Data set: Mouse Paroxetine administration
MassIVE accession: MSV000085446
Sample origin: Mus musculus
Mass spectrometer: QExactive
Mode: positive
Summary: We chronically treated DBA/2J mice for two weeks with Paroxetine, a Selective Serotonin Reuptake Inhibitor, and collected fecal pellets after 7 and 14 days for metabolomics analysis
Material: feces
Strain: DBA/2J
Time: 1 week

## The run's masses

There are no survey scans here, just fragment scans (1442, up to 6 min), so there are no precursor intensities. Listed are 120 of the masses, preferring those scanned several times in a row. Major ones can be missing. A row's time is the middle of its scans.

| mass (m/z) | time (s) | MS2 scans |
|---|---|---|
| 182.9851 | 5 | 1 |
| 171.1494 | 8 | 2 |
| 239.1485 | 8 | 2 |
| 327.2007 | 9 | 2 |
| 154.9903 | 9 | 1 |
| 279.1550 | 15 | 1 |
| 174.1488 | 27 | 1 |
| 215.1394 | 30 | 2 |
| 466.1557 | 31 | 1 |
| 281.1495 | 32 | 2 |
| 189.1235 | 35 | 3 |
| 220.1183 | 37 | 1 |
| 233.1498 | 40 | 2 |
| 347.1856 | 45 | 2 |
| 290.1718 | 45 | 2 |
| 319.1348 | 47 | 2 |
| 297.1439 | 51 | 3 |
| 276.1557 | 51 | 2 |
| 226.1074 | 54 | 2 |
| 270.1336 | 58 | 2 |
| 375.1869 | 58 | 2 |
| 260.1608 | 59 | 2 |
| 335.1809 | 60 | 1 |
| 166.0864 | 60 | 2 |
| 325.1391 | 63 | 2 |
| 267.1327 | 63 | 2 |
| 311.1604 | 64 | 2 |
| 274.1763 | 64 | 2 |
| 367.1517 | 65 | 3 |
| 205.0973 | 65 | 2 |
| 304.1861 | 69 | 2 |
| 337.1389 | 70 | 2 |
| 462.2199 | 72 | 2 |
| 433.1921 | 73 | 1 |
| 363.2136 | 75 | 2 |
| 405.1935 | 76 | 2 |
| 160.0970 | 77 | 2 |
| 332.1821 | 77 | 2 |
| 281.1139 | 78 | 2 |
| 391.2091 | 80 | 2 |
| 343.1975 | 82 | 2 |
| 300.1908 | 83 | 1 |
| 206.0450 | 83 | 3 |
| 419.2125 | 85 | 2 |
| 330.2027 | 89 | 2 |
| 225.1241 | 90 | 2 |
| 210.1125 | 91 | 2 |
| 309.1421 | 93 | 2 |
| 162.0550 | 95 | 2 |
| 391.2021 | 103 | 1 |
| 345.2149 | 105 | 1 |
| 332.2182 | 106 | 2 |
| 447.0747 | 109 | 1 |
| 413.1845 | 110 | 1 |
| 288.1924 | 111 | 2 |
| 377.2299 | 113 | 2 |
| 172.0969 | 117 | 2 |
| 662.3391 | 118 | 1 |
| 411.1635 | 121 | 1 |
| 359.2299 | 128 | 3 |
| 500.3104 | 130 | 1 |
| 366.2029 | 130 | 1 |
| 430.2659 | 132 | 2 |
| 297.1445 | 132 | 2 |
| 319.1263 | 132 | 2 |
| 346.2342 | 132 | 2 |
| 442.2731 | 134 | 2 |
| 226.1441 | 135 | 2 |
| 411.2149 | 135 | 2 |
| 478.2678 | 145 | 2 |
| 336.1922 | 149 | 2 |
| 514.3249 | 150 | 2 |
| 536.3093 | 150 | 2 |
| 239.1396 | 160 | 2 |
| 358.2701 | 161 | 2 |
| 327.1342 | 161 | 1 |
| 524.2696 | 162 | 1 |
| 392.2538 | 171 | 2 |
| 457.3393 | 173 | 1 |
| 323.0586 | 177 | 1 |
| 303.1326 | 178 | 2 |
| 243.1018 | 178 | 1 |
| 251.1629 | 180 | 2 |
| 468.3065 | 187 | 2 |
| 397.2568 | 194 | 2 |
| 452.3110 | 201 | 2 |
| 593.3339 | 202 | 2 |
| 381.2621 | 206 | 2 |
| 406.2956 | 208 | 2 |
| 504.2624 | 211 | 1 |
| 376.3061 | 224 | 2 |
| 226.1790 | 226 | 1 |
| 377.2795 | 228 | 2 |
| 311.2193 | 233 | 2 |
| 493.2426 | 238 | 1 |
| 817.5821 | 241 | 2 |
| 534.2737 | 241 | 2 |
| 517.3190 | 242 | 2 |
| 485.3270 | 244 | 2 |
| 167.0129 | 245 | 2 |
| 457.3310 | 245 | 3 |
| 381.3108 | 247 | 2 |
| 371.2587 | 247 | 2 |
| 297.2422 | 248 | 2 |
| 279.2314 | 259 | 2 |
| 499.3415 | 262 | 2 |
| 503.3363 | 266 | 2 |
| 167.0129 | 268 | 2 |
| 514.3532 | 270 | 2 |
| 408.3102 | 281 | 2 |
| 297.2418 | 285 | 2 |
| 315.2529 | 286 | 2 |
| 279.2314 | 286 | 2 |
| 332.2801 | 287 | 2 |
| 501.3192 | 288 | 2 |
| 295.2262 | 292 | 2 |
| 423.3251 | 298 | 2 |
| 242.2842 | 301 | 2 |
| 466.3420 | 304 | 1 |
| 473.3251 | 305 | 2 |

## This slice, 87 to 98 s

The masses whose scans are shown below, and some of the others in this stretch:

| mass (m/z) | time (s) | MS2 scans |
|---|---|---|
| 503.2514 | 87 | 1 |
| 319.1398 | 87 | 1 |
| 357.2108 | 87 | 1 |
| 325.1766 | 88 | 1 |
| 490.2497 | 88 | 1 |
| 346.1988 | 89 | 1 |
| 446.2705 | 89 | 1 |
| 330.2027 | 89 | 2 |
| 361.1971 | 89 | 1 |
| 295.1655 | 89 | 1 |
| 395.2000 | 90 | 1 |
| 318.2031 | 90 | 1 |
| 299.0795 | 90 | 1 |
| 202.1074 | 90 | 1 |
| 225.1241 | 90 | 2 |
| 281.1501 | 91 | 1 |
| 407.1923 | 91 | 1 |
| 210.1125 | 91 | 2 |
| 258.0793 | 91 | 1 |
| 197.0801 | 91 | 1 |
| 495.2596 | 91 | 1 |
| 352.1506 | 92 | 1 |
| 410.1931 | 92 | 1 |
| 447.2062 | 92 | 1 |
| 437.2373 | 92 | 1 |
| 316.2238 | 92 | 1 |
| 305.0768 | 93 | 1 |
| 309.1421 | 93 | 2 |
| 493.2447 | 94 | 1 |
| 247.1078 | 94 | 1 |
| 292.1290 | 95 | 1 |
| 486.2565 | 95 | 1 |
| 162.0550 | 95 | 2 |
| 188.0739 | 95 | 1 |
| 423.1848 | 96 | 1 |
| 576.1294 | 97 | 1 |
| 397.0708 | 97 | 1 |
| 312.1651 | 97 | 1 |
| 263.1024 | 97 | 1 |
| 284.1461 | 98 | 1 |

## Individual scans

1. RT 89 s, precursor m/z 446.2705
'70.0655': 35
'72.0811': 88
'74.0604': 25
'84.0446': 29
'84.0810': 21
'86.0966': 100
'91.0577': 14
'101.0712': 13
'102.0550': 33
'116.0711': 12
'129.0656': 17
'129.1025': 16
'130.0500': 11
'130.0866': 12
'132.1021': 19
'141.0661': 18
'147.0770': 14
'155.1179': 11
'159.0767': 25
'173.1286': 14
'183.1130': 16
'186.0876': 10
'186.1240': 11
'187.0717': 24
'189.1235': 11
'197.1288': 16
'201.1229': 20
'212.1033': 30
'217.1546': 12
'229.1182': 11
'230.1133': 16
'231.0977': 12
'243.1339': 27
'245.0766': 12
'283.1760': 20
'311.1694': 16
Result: Small ions: 159.0767 C6H11N2O3+, 141.0661 C6H9N2O2+, 130.0866 C6H12NO2+, 130.0500 C5H8NO3+, 129.1025 C6H13N2O+, 129.0656 C5H9N2O2+, 116.0711 C5H10NO2+, 102.0550 C4H8NO2+, 101.0712 C4H9N2O+, 86.0966 C5H12N+, 84.0810 C5H10N+, 84.0446 C4H6NO+, 74.0604 C3H8NO+, 72.0811 C4H10N+, 70.0655 C4H8N+.

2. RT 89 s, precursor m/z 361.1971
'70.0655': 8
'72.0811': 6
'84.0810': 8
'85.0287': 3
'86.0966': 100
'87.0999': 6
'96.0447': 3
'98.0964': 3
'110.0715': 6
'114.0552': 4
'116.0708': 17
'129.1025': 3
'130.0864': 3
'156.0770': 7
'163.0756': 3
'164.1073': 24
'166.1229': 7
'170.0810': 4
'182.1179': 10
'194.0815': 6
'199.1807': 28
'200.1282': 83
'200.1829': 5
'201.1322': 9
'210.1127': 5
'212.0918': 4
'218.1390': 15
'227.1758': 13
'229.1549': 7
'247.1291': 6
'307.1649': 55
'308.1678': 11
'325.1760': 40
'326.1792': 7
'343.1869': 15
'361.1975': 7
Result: Ion C16H29N2O7+, likely [M+H]+ of C16H28N2O7; structure open. Likely class: Carboxylic acids and derivatives.
Peak formulas, by exact mass:
  m/z 361.1975 precursor
  m/z 343.1869 C16H27N2O6+ (loss of H2O)
  m/z 325.1760 C16H25N2O5+ (loss of 2 H2O)
  m/z 307.1649 C16H23N2O4+ (loss of 3 H2O)
  m/z 247.1291 C10H19N2O5+ (loss of C6H10O2)
  m/z 229.1549 C11H21N2O3+ (loss of C5H8O4)
  m/z 227.1758 C12H23N2O2+ (loss of C4H6O5)
  m/z 218.1390 C10H20NO4+ (loss of C6H9NO3)
  m/z 212.0918 C10H14NO4+ (loss of C6H15NO3)
  m/z 210.1127 C11H16NO3+ (loss of C5H13NO4)
  m/z 200.1282 C10H18NO3+ (loss of C6H11NO4)
  m/z 199.1807 C11H23N2O+ (loss of C5H6O6)
  m/z 194.0815 C10H12NO3+
  m/z 182.1179 C10H16NO2+ (loss of C6H13NO5)
  m/z 166.1229 C10H16NO+ (loss of C6H13NO6)
  m/z 164.1073 C10H14NO+ (loss of C6H15NO6)
  m/z 116.0708 C5H10NO2+
  m/z 86.0966 C5H12N+
  m/z 84.0810 C5H10N+
  m/z 72.0811 C4H10N+
  m/z 70.0655 C4H8N+

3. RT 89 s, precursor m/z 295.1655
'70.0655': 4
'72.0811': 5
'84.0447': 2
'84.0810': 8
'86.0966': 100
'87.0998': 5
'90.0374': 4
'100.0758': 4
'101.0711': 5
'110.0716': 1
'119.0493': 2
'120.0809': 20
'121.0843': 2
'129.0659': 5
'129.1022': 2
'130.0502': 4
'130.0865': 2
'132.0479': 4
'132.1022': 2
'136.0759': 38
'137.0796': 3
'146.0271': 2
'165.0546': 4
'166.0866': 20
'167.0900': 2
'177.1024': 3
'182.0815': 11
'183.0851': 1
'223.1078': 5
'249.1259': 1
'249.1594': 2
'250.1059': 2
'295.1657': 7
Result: [M+H]+ of C15H22N2O4; probably H-Tyr-Leu-OH, CC(C)CC(NC(=O)C(N)Cc1ccc(O)cc1)C(=O)O or a near isomer. Likely class: Carboxylic acids and derivatives.
Peak formulas, by exact mass:
  m/z 295.1657 precursor
  m/z 223.1078 C11H15N2O3+ (loss of C4H8O)
  m/z 182.0815 C9H12NO3+ (loss of C6H11NO)
  m/z 166.0866 C9H12NO2+ (loss of C6H11NO2)
  m/z 165.0546 C9H9O3+ (loss of C6H14N2O)
  m/z 136.0759 C8H10NO+ (loss of C7H13NO3)
  m/z 129.0659 C5H9N2O2+ (loss of C10H14O2)
  m/z 120.0809 C8H10N+ (loss of C7H13NO4)
  m/z 101.0711 C4H9N2O+ (loss of C11H14O3)
  m/z 100.0758 C5H10NO+ (loss of C10H13NO3)
  m/z 86.0966 C5H12N+
  m/z 84.0810 C5H10N+
  m/z 72.0811 C4H10N+
  m/z 70.0655 C4H8N+

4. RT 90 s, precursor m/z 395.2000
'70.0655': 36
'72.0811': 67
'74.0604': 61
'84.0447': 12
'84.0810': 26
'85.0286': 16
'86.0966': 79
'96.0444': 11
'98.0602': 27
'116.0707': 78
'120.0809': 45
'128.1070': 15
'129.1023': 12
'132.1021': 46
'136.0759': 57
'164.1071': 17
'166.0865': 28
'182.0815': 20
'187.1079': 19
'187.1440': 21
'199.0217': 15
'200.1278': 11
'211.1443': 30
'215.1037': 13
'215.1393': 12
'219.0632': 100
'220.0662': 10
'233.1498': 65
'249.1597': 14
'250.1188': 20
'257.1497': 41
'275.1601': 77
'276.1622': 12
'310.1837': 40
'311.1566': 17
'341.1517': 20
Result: Small ions: 120.0809 C8H10N+, 116.0707 C5H10NO2+, 86.0966 C5H12N+, 85.0286 C4H5O2+, 84.0810 C5H10N+, 84.0447 C4H6NO+, 74.0604 C3H8NO+, 72.0811 C4H10N+, 70.0655 C4H8N+.

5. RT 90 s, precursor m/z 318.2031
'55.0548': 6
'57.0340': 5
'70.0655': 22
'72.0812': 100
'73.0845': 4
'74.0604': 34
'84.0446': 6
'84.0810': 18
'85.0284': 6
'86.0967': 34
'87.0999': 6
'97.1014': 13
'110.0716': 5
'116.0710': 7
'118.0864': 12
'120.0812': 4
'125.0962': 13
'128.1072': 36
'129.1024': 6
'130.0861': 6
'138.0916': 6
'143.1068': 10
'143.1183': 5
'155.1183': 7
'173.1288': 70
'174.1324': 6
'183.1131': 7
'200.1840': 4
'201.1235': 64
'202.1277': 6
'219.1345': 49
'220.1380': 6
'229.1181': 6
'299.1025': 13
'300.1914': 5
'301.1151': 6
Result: Ion C14H28N3O5+, likely [M+H]+ of C14H27N3O5; structure open.
Chance of each structure for C14H27N3O5 [M+H]+:
  Val-Thr-Val, CC(C)C(N)C(=O)NC(C(=O)NC(C(=O)O)C(C)C)C(C)O: 0.49
  not listed: 0.51
Peak formulas, by exact mass:
  m/z 300.1914 C14H26N3O4+ (loss of H2O)
  m/z 229.1181 C10H17N2O4+ (loss of C4H11NO)
  m/z 219.1345 C9H19N2O4+ (loss of C5H9NO)
  m/z 201.1235 C9H17N2O3+ (loss of C5H11NO2)
  m/z 183.1131 C9H15N2O2+ (loss of C5H13NO3)
  m/z 173.1288 C8H17N2O2+ (loss of C6H11NO3)
  m/z 155.1183 C8H15N2O+ (loss of C6H13NO4)
  m/z 143.1183 C7H15N2O+ (loss of C7H13NO4)
  m/z 143.1068 C8H15O2+ (loss of C6H13N3O3)
  m/z 138.0916 C8H12NO+ (loss of C6H16N2O4)
  m/z 130.0861 C6H12NO2+ (loss of C8H16N2O3)
  m/z 129.1024 C6H13N2O+ (loss of C8H15NO4)
  m/z 128.1072 C7H14NO+ (loss of C7H14N2O4)
  m/z 125.0962 C8H13O+ (loss of C6H15N3O4)
  m/z 118.0864 C5H12NO2+
  m/z 116.0710 C5H10NO2+
  m/z 110.0716 C5H8N3+
  m/z 97.1014 C7H13+
  m/z 86.0967 C5H12N+
  m/z 85.0284 C4H5O2+
  m/z 84.0810 C5H10N+
  m/z 84.0446 C4H6NO+
  m/z 74.0604 C3H8NO+
  m/z 72.0812 C4H10N+
  m/z 70.0655 C4H8N+
  m/z 57.0340 C3H5O+
  m/z 55.0548 C4H7+

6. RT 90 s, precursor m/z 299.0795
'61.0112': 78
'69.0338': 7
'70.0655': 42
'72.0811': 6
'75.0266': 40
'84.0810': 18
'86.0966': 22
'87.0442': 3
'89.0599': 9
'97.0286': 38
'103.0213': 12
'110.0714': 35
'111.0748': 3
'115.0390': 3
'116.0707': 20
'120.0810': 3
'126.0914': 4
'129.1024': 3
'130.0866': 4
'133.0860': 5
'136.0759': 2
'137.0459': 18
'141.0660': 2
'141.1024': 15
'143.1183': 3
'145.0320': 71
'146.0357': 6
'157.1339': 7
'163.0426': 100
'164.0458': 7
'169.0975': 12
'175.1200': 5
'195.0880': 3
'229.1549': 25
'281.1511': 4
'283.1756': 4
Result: Tentative: 5'-Methylthioinosine (C11H14N4O4S, [M+H]+), CSCC1OC(n2cnc3c(=O)nc[nH]c32)C(O)C1O, or a close isomer.
Peak formulas, by exact mass:
  m/z 163.0426 C6H11O3S+ (loss of C5H4N4O)
  m/z 145.0320 C6H9O2S+ (loss of C5H6N4O2)
  m/z 137.0459 C5H5N4O+ (loss of C6H10O3S)
  m/z 115.0390 C5H7O3+ (loss of C6H8N4OS)
  m/z 103.0213 C4H7OS+ (loss of C7H8N4O3)
  m/z 97.0286 C5H5O2+
  m/z 87.0442 C4H7O2+
  m/z 75.0266 C3H7S+
  m/z 69.0338 C4H5O+
  m/z 61.0112 C2H5S+

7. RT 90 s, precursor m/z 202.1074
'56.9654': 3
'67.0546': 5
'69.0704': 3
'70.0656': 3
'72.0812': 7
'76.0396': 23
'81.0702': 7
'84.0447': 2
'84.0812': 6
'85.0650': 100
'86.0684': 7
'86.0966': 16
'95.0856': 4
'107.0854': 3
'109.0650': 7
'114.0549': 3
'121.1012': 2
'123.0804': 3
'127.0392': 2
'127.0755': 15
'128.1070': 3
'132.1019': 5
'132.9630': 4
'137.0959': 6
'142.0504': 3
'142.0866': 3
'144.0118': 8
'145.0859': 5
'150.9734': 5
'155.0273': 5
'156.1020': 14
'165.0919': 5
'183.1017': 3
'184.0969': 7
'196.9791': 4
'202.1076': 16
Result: Composition C9H16NO4+; not identified further.
Peak formulas, by exact mass:
  m/z 202.1076 precursor
  m/z 184.0969 C9H14NO3+ (loss of H2O)
  m/z 156.1020 C8H14NO2+ (loss of CH2O2)
  m/z 145.0859 C7H13O3+ (loss of C2H3NO)
  m/z 132.1019 C6H14NO2+ (loss of C3H2O2)
  m/z 127.0755 C7H11O2+ (loss of C2H5NO2)
  m/z 109.0650 C7H9O+ (loss of C2H7NO3)
  m/z 86.0966 C5H12N+ (loss of C4H4O4)
  m/z 85.0650 C5H9O+ (loss of C4H7NO3)
  m/z 84.0812 C5H10N+ (loss of C4H6O4)
  m/z 81.0702 C6H9+ (loss of C3H7NO4)
  m/z 76.0396 C2H6NO2+ (loss of C7H10O2)
  m/z 72.0812 C4H10N+ (loss of C5H6O4)
  m/z 67.0546 C5H7+ (loss of C4H9NO4)

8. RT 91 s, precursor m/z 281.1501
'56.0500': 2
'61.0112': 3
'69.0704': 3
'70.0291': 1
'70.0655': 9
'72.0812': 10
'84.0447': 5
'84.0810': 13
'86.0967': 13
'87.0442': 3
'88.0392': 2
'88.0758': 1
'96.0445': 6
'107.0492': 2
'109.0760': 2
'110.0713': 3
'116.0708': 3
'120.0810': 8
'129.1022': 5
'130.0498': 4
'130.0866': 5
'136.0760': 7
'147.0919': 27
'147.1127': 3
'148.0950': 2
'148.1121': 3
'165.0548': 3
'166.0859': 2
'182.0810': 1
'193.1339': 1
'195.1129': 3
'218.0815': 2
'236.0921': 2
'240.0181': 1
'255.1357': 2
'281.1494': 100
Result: Tentative composition C14H21N2O4+.
Peak formulas, by exact mass:
  m/z 281.1494 precursor
  m/z 236.0921 C12H14NO4+ (loss of C2H7N)
  m/z 218.0815 C12H12NO3+
  m/z 195.1129 C10H15N2O2+ (loss of C4H6O2)
  m/z 193.1339 C11H17N2O+ (loss of C3H4O3)
  m/z 166.0859 C9H12NO2+ (loss of C5H9NO2)
  m/z 165.0548 C9H9O3+ (loss of C5H12N2O)
  m/z 148.1121 C10H14N+ (loss of C4H7NO4)
  m/z 147.1127 C6H15N2O2+ (loss of C8H6O2)
  m/z 147.0919 C9H11N2+ (loss of C5H10O4)
  m/z 136.0760 C8H10NO+ (loss of C6H11NO3)
  m/z 130.0866 C6H12NO2+ (loss of C8H9NO2)
  m/z 130.0498 C5H8NO3+ (loss of C9H13NO)
  m/z 129.1022 C6H13N2O+ (loss of C8H8O3)
  m/z 120.0810 C8H10N+ (loss of C6H11NO4)
  m/z 116.0708 C5H10NO2+ (loss of C9H11NO2)
  m/z 109.0760 C6H9N2+ (loss of C8H12O4)
  m/z 107.0492 C7H7O+ (loss of C7H14N2O3)
  m/z 96.0445 C5H6NO+ (loss of C9H15NO3)
  m/z 88.0758 C4H10NO+ (loss of C10H11NO3)
  m/z 88.0392 C3H6NO2+ (loss of C11H15NO2)
  m/z 87.0442 C4H7O2+ (loss of C10H14N2O2)
  m/z 86.0967 C5H12N+ (loss of C9H9NO4)
  m/z 84.0810 C5H10N+ (loss of C9H11NO4)
  m/z 84.0447 C4H6NO+ (loss of C10H15NO3)
  m/z 72.0812 C4H10N+
  m/z 70.0655 C4H8N+
  m/z 69.0704 C5H9+
  m/z 56.0500 C3H6N+

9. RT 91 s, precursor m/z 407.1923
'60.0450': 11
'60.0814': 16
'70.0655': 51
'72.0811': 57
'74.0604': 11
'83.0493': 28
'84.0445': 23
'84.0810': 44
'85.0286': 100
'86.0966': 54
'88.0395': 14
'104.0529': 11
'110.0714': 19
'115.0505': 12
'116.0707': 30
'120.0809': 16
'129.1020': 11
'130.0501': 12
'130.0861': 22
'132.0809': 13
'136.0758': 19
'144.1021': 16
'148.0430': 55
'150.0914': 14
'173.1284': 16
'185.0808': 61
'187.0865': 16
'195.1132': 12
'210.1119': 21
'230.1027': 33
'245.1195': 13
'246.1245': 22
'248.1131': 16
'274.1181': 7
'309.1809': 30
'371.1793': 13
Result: Small ions: 132.0809 C9H10N+, 130.0501 C5H8NO3+, 120.0809 C8H10N+, 116.0707 C5H10NO2+, 88.0395 C3H6NO2+, 86.0966 C5H12N+, 85.0286 C4H5O2+, 84.0810 C5H10N+, 84.0445 C4H6NO+, 83.0493 C5H7O+, 74.0604 C3H8NO+, 72.0811 C4H10N+, 70.0655 C4H8N+, 60.0814 C3H10N+, 60.0450 C2H6NO+. Ranked ion formulas (unconfirmed): C19H27N4O6+ 0.25.

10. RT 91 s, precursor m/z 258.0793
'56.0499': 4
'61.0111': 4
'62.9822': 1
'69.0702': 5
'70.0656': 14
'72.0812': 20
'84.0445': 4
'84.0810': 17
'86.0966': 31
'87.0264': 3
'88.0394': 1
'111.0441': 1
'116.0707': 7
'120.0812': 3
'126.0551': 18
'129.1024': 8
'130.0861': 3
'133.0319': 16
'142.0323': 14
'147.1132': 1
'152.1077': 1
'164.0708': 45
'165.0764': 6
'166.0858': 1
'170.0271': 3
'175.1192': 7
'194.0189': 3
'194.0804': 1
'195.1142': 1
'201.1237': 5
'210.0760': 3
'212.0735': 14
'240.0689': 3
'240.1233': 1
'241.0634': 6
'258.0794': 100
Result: Ion C11H16NO4S+, likely [M+H]+ of C11H15NO4S; structure open.
Chance of each structure for C11H15NO4S [M+H]+:
  CSCCC(C(=O)O)n1c(C)cc(O)cc1=O: 0.09
  CSCCC(C(=O)O)n1ccc(=O)c(O)c1C: 0.07
  not listed: 0.84
Peak formulas, by exact mass:
  m/z 258.0794 precursor
  m/z 240.0689 C11H14NO3S+ (loss of H2O)
  m/z 212.0735 C10H14NO2S+ (loss of CH2O2)
  m/z 210.0760 C10H12NO4+ (loss of CH4S)
  m/z 170.0271 C7H8NO2S+ (loss of C4H8O2)
  m/z 164.0708 C9H10NO2+ (loss of C2H6O2S)
  m/z 142.0323 C6H8NOS+ (loss of C5H8O3)
  m/z 133.0319 C5H9O2S+ (loss of C6H7NO2)
  m/z 130.0861 C6H12NO2+ (loss of C5H4O2S)
  m/z 126.0551 C6H8NO2+ (loss of C5H8O2S)
  m/z 120.0812 C8H10N+ (loss of C3H6O4S)
  m/z 116.0707 C5H10NO2+ (loss of C6H6O2S)
  m/z 87.0264 C4H7S+ (loss of C7H9NO4)
  m/z 86.0966 C5H12N+ (loss of C6H4O4S)
  m/z 84.0810 C5H10N+ (loss of C6H6O4S)
  m/z 84.0445 C4H6NO+ (loss of C7H10O3S)
  m/z 72.0812 C4H10N+ (loss of C7H6O4S)
  m/z 70.0656 C4H8N+ (loss of C7H8O4S)
  m/z 69.0702 C5H9+ (loss of C6H7NO4S)
  m/z 61.0111 C2H5S+ (loss of C9H11NO4)
  m/z 56.0499 C3H6N+

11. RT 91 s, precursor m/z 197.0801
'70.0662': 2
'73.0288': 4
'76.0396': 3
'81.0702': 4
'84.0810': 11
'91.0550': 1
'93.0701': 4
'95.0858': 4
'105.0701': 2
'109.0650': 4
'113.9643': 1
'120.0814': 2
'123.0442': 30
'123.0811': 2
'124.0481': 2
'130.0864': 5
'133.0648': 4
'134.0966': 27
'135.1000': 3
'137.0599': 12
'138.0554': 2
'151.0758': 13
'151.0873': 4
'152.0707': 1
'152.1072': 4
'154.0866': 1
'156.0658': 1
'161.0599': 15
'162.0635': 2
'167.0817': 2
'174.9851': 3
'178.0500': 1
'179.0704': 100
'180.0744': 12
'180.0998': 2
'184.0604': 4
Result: Losses from the precursor: H2O to 179.0704, 2 H2O to 161.0599, CH2O2 to 151.0758, C2H4O2 to 137.0599. Small ions: 134.0966 C9H12N+.

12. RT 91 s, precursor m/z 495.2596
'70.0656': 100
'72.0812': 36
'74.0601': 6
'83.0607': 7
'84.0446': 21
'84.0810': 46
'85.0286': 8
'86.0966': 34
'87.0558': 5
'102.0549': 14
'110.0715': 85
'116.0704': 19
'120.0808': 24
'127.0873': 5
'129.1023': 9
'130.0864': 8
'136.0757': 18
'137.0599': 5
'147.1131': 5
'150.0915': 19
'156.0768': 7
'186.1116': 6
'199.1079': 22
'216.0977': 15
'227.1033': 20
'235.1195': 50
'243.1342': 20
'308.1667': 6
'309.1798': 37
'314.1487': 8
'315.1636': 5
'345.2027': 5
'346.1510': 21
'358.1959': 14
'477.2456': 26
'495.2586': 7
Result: Ion C22H35N6O7+, likely [M+H]+ of C22H34N6O7; structure open.
Chance of each structure for C22H34N6O7 [M+H]+:
  CCC(C)C(NC(=O)C(CCC(=O)O)NC(=O)C1CCCN1C(=O)C(N)Cc1cnc[nH]1)C(=O)O (in silico): 0.07
  CC(C)CC(NC(=O)C(CCC(=O)O)NC(=O)C1CCCN1C(=O)C(N)Cc1cnc[nH]1)C(=O)O (in silico): 0.06
  not listed: 0.87
Peak formulas, by exact mass:
  m/z 495.2586 precursor
  m/z 477.2456 C22H33N6O6+ (loss of H2O)
  m/z 346.1510 C16H20N5O4+ (loss of C6H15NO3)
  m/z 315.1636 C8H23N6O7+ (loss of C14H12)
  m/z 235.1195 C11H15N4O2+
  m/z 216.0977 C8H14N3O4+
  m/z 199.1079 C9H15N2O3+
  m/z 156.0768 C6H10N3O2+
  m/z 150.0915 C9H12NO+
  m/z 147.1131 C6H15N2O2+
  m/z 137.0599 C8H9O2+
  m/z 136.0757 C8H10NO+
  m/z 130.0864 C6H12NO2+
  m/z 129.1023 C6H13N2O+
  m/z 127.0873 C6H11N2O+
  m/z 120.0808 C8H10N+
  m/z 116.0704 C5H10NO2+
  m/z 110.0715 C5H8N3+
  m/z 102.0549 C4H8NO2+
  m/z 87.0558 C3H7N2O+
  m/z 86.0966 C5H12N+
  m/z 85.0286 C4H5O2+
  m/z 84.0810 C5H10N+
  m/z 84.0446 C4H6NO+
  m/z 83.0607 C4H7N2+
  m/z 74.0601 C3H8NO+
  m/z 72.0812 C4H10N+
  m/z 70.0656 C4H8N+

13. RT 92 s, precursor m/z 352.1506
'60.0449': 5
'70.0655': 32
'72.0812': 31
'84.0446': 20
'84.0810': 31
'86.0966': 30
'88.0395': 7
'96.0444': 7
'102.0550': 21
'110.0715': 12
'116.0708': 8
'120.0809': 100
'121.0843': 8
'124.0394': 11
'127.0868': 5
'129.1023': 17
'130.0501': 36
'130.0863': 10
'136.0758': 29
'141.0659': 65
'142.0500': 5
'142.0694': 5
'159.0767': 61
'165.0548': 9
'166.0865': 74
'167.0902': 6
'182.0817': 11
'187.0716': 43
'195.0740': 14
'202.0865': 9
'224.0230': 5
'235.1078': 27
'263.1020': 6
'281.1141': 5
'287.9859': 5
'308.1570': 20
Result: Level 3: related to the [M+H]+ ion of Glu-Val-Phe, CC(C)C(NC(=O)C(N)CCC(=O)O)C(=O)NC(Cc1ccccc1)C(=O)O, with -C3H6 (-42.0470 Da). Ion C16H22N3O6+, neutral C16H21N3O6. The formula is firmer than the structure.
Peak formulas, by exact mass:
  m/z 187.0716 C7H11N2O4+ (loss of C9H11NO2)
  m/z 166.0865 C9H12NO2+ (loss of C7H10N2O4)
  m/z 159.0767 C6H11N2O3+ (loss of C10H11NO3)
  m/z 141.0659 C6H9N2O2+
  m/z 136.0758 C8H10NO+
  m/z 130.0501 C5H8NO3+
  m/z 129.1023 C6H13N2O+
  m/z 124.0394 C6H6NO2+
  m/z 120.0809 C8H10N+
  m/z 116.0708 C5H10NO2+
  m/z 110.0715 C5H8N3+
  m/z 102.0550 C4H8NO2+
  m/z 96.0444 C5H6NO+
  m/z 86.0966 C5H12N+
  m/z 84.0810 C5H10N+
  m/z 84.0446 C4H6NO+
  m/z 72.0812 C4H10N+
  m/z 70.0655 C4H8N+
  m/z 60.0449 C2H6NO+

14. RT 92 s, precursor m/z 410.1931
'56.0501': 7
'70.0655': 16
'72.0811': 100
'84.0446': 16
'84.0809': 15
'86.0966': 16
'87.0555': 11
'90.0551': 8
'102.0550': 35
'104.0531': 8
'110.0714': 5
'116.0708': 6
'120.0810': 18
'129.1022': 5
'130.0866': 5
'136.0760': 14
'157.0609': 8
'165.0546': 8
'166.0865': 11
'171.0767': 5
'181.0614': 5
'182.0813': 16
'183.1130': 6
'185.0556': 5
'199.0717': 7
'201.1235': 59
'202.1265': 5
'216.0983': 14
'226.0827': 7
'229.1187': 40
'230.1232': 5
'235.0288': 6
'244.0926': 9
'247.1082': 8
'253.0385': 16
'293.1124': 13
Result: Ion C19H28N3O7+, likely [M+H]+ of C19H27N3O7; structure open.
Chance of each structure for C19H27N3O7 [M+H]+:
  Val-Glu-Tyr, CC(C)C(N)C(=O)NC(CCC(=O)O)C(=O)NC(Cc1ccc(O)cc1)C(=O)O: 0.15
  Glu-Val-Tyr, CC(C)C(NC(=O)C(N)CCC(=O)O)C(=O)NC(Cc1ccc(O)cc1)C(=O)O: 0.09
  not listed: 0.76
Peak formulas, by exact mass:
  m/z 293.1124 C14H17N2O5+ (loss of C5H11NO2)
  m/z 247.1082 C13H15N2O3+ (loss of C6H13NO4)
  m/z 244.0926 C9H14N3O5+ (loss of C10H14O2)
  m/z 229.1187 C10H17N2O4+ (loss of C9H11NO3)
  m/z 226.0827 C9H12N3O4+ (loss of C10H16O3)
  m/z 216.0983 C8H14N3O4+ (loss of C11H14O3)
  m/z 201.1235 C9H17N2O3+
  m/z 199.0717 C8H11N2O4+
  m/z 185.0556 C7H9N2O4+
  m/z 183.1130 C9H15N2O2+
  m/z 182.0813 C9H12NO3+
  m/z 181.0614 C8H9N2O3+
  m/z 171.0767 C7H11N2O3+
  m/z 166.0865 C9H12NO2+
  m/z 165.0546 C9H9O3+
  m/z 157.0609 C6H9N2O3+
  m/z 136.0760 C8H10NO+
  m/z 130.0866 C6H12NO2+
  m/z 129.1022 C6H13N2O+
  m/z 120.0810 C8H10N+
  m/z 116.0708 C5H10NO2+
  m/z 110.0714 C5H8N3+
  m/z 102.0550 C4H8NO2+
  m/z 90.0551 C3H8NO2+
  m/z 87.0555 C3H7N2O+
  m/z 86.0966 C5H12N+
  m/z 84.0809 C5H10N+
  m/z 84.0446 C4H6NO+
  m/z 72.0811 C4H10N+
  m/z 70.0655 C4H8N+
  m/z 56.0501 C3H6N+

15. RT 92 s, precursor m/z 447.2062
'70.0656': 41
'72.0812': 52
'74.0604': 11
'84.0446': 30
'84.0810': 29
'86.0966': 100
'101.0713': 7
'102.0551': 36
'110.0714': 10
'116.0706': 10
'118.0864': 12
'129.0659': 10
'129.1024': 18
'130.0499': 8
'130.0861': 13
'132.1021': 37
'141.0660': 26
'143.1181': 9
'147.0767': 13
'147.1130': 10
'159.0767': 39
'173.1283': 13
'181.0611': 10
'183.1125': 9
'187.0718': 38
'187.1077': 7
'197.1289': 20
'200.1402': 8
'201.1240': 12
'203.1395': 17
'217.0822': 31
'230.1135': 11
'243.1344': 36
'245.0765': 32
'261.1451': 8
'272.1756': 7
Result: Ion C18H31N4O9+, likely [M+H]+ of C18H30N4O9; structure open. Likely class: Polypeptides.
Peak formulas, by exact mass:
  m/z 272.1756 C16H22N3O+
  m/z 261.1451 C11H21N2O5+ (loss of C7H10N2O4)
  m/z 245.0765 C9H13N2O6+
  m/z 243.1344 C11H19N2O4+
  m/z 230.1135 C9H16N3O4+
  m/z 217.0822 C8H13N2O5+
  m/z 203.1395 C9H19N2O3+
  m/z 201.1240 C9H17N2O3+
  m/z 200.1402 C9H18N3O2+
  m/z 197.1289 C10H17N2O2+
  m/z 187.1077 C8H15N2O3+
  m/z 187.0718 C7H11N2O4+
  m/z 183.1125 C9H15N2O2+
  m/z 181.0611 C8H9N2O3+
  m/z 173.1283 C8H17N2O2+
  m/z 159.0767 C6H11N2O3+
  m/z 147.1130 C6H15N2O2+
  m/z 147.0767 C5H11N2O3+
  m/z 143.1181 C7H15N2O+
  m/z 141.0660 C6H9N2O2+
  m/z 132.1021 C6H14NO2+
  m/z 130.0861 C6H12NO2+
  m/z 130.0499 C5H8NO3+
  m/z 129.1024 C6H13N2O+
  m/z 129.0659 C5H9N2O2+
  m/z 118.0864 C5H12NO2+
  m/z 116.0706 C5H10NO2+
  m/z 110.0714 C5H8N3+
  m/z 102.0551 C4H8NO2+
  m/z 101.0713 C4H9N2O+
  m/z 86.0966 C5H12N+
  m/z 84.0810 C5H10N+
  m/z 84.0446 C4H6NO+
  m/z 74.0604 C3H8NO+
  m/z 72.0812 C4H10N+
  m/z 70.0656 C4H8N+

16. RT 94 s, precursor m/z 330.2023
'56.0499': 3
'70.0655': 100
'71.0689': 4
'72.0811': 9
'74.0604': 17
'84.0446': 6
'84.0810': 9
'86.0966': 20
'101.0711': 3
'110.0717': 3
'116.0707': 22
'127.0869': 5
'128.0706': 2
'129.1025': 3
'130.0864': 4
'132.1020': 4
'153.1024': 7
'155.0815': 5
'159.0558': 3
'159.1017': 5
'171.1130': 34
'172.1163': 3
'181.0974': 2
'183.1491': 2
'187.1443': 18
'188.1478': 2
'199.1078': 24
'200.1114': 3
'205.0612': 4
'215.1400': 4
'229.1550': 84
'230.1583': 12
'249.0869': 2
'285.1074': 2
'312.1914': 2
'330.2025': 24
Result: Ion C15H28N3O5+, likely [M+H]+ of C15H27N3O5; structure open. Likely class: Carboxylic acids and derivatives.
Chance of each structure for C15H27N3O5 [M+H]+:
  Thr-Pro-Ile, CCC(C)C(NC(=O)C1CCCN1C(=O)C(N)C(C)O)C(=O)O: 0.27
  Thr-Pro-Leu, CC(C)CC(NC(=O)C1CCCN1C(=O)C(N)C(C)O)C(=O)O: 0.15
  not listed: 0.58
Peak formulas, by exact mass:
  m/z 330.2025 precursor
  m/z 229.1550 C11H21N2O3+ (loss of C4H7NO2)
  m/z 215.1400 C10H19N2O3+ (loss of C5H9NO2)
  m/z 199.1078 C9H15N2O3+ (loss of C6H13NO2)
  m/z 187.1443 C9H19N2O2+ (loss of C6H9NO3)
  m/z 171.1130 C8H15N2O2+ (loss of C7H13NO3)
  m/z 159.1017 C8H15O3+ (loss of C7H13N3O2)
  m/z 155.0815 C7H11N2O2+ (loss of C8H17NO3)
  m/z 153.1024 C8H13N2O+ (loss of C7H15NO4)
  m/z 132.1020 C6H14NO2+ (loss of C9H14N2O3)
  m/z 127.0869 C6H11N2O+
  m/z 116.0707 C5H10NO2+
  m/z 86.0966 C5H12N+
  m/z 84.0810 C5H10N+
  m/z 84.0446 C4H6NO+
  m/z 74.0604 C3H8NO+
  m/z 72.0811 C4H10N+
  m/z 70.0655 C4H8N+

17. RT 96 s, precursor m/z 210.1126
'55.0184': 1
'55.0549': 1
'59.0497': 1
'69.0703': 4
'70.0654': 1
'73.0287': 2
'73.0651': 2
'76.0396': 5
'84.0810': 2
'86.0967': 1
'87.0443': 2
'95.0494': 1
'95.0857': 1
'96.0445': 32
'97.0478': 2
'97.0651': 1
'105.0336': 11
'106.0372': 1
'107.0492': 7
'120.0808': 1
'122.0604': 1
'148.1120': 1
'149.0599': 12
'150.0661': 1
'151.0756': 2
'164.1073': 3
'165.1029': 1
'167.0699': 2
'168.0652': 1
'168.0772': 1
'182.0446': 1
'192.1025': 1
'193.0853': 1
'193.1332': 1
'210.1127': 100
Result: Composition C11H16NO3+; not identified further.
Peak formulas, by exact mass:
  m/z 210.1127 precursor
  m/z 167.0699 C9H11O3+ (loss of C2H5N)
  m/z 164.1073 C10H14NO+ (loss of CH2O2)
  m/z 151.0756 C9H11O2+ (loss of C2H5NO)
  m/z 149.0599 C9H9O2+ (loss of C2H7NO)
  m/z 107.0492 C7H7O+ (loss of C4H9NO2)
  m/z 105.0336 C7H5O+ (loss of C4H11NO2)
  m/z 96.0445 C5H6NO+ (loss of C6H10O2)
  m/z 87.0443 C4H7O2+ (loss of C7H9NO)
  m/z 84.0810 C5H10N+ (loss of C6H6O3)
  m/z 76.0396 C2H6NO2+ (loss of C9H10O)
  m/z 73.0651 C4H9O+ (loss of C7H7NO2)
  m/z 73.0287 C3H5O2+ (loss of C8H11NO)
  m/z 70.0654 C4H8N+ (loss of C7H8O3)
  m/z 69.0703 C5H9+ (loss of C6H7NO3)

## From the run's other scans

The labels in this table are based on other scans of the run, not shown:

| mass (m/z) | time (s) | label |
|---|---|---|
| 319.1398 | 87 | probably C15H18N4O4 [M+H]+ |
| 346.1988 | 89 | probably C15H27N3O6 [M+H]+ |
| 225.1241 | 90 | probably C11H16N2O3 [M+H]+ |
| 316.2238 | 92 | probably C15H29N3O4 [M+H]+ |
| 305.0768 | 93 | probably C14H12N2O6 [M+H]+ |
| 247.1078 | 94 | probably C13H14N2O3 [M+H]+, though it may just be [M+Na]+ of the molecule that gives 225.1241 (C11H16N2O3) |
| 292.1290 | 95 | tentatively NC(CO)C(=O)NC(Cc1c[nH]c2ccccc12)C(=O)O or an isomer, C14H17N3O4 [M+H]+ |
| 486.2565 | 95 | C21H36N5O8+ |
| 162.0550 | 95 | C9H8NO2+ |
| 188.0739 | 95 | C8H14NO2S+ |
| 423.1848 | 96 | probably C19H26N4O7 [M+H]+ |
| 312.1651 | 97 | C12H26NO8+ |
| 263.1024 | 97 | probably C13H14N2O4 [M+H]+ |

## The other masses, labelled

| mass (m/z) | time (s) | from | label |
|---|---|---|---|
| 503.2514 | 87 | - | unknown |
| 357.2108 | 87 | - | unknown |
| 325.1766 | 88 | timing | probably [M+H-2H2O]+ of the molecule that gives 361.1971 (C16H28N2O7) |
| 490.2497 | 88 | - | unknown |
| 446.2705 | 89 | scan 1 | unknown |
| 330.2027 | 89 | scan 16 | probably C15H27N3O5 [M+H]+ |
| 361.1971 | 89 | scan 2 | probably C16H28N2O7 [M+H]+ |
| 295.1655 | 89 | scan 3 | likely H-Tyr-Leu-OH or an isomer, C15H22N2O4 [M+H]+ |
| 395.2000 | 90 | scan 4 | unknown |
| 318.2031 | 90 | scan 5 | probably C14H27N3O5 [M+H]+ |
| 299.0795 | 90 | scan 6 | tentatively 5'-Methylthioinosine or an isomer, C11H14N4O4S [M+H]+ |
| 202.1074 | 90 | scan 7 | C9H16NO4+ |
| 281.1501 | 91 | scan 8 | tentatively C14H21N2O4+ |
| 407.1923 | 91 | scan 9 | unknown |
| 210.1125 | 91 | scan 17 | C11H16NO3+ |
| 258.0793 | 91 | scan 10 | probably C11H15NO4S [M+H]+ |
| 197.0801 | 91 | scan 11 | unknown |
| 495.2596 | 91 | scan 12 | probably C22H34N6O7 [M+H]+ |
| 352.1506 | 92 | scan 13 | probably C16H21N3O6 [M+H]+ |
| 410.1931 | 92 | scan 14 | probably C19H27N3O7 [M+H]+ |
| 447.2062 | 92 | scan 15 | probably C18H30N4O9 [M+H]+ |
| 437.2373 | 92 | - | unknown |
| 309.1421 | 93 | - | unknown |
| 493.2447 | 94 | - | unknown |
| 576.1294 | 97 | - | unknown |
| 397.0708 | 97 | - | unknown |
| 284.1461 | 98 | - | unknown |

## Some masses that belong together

- At 89 s, 2 masses probably come from one molecule, C16H28N2O7: 361.1971 [M+H]+ and 325.1766 [M+H-2H2O]+.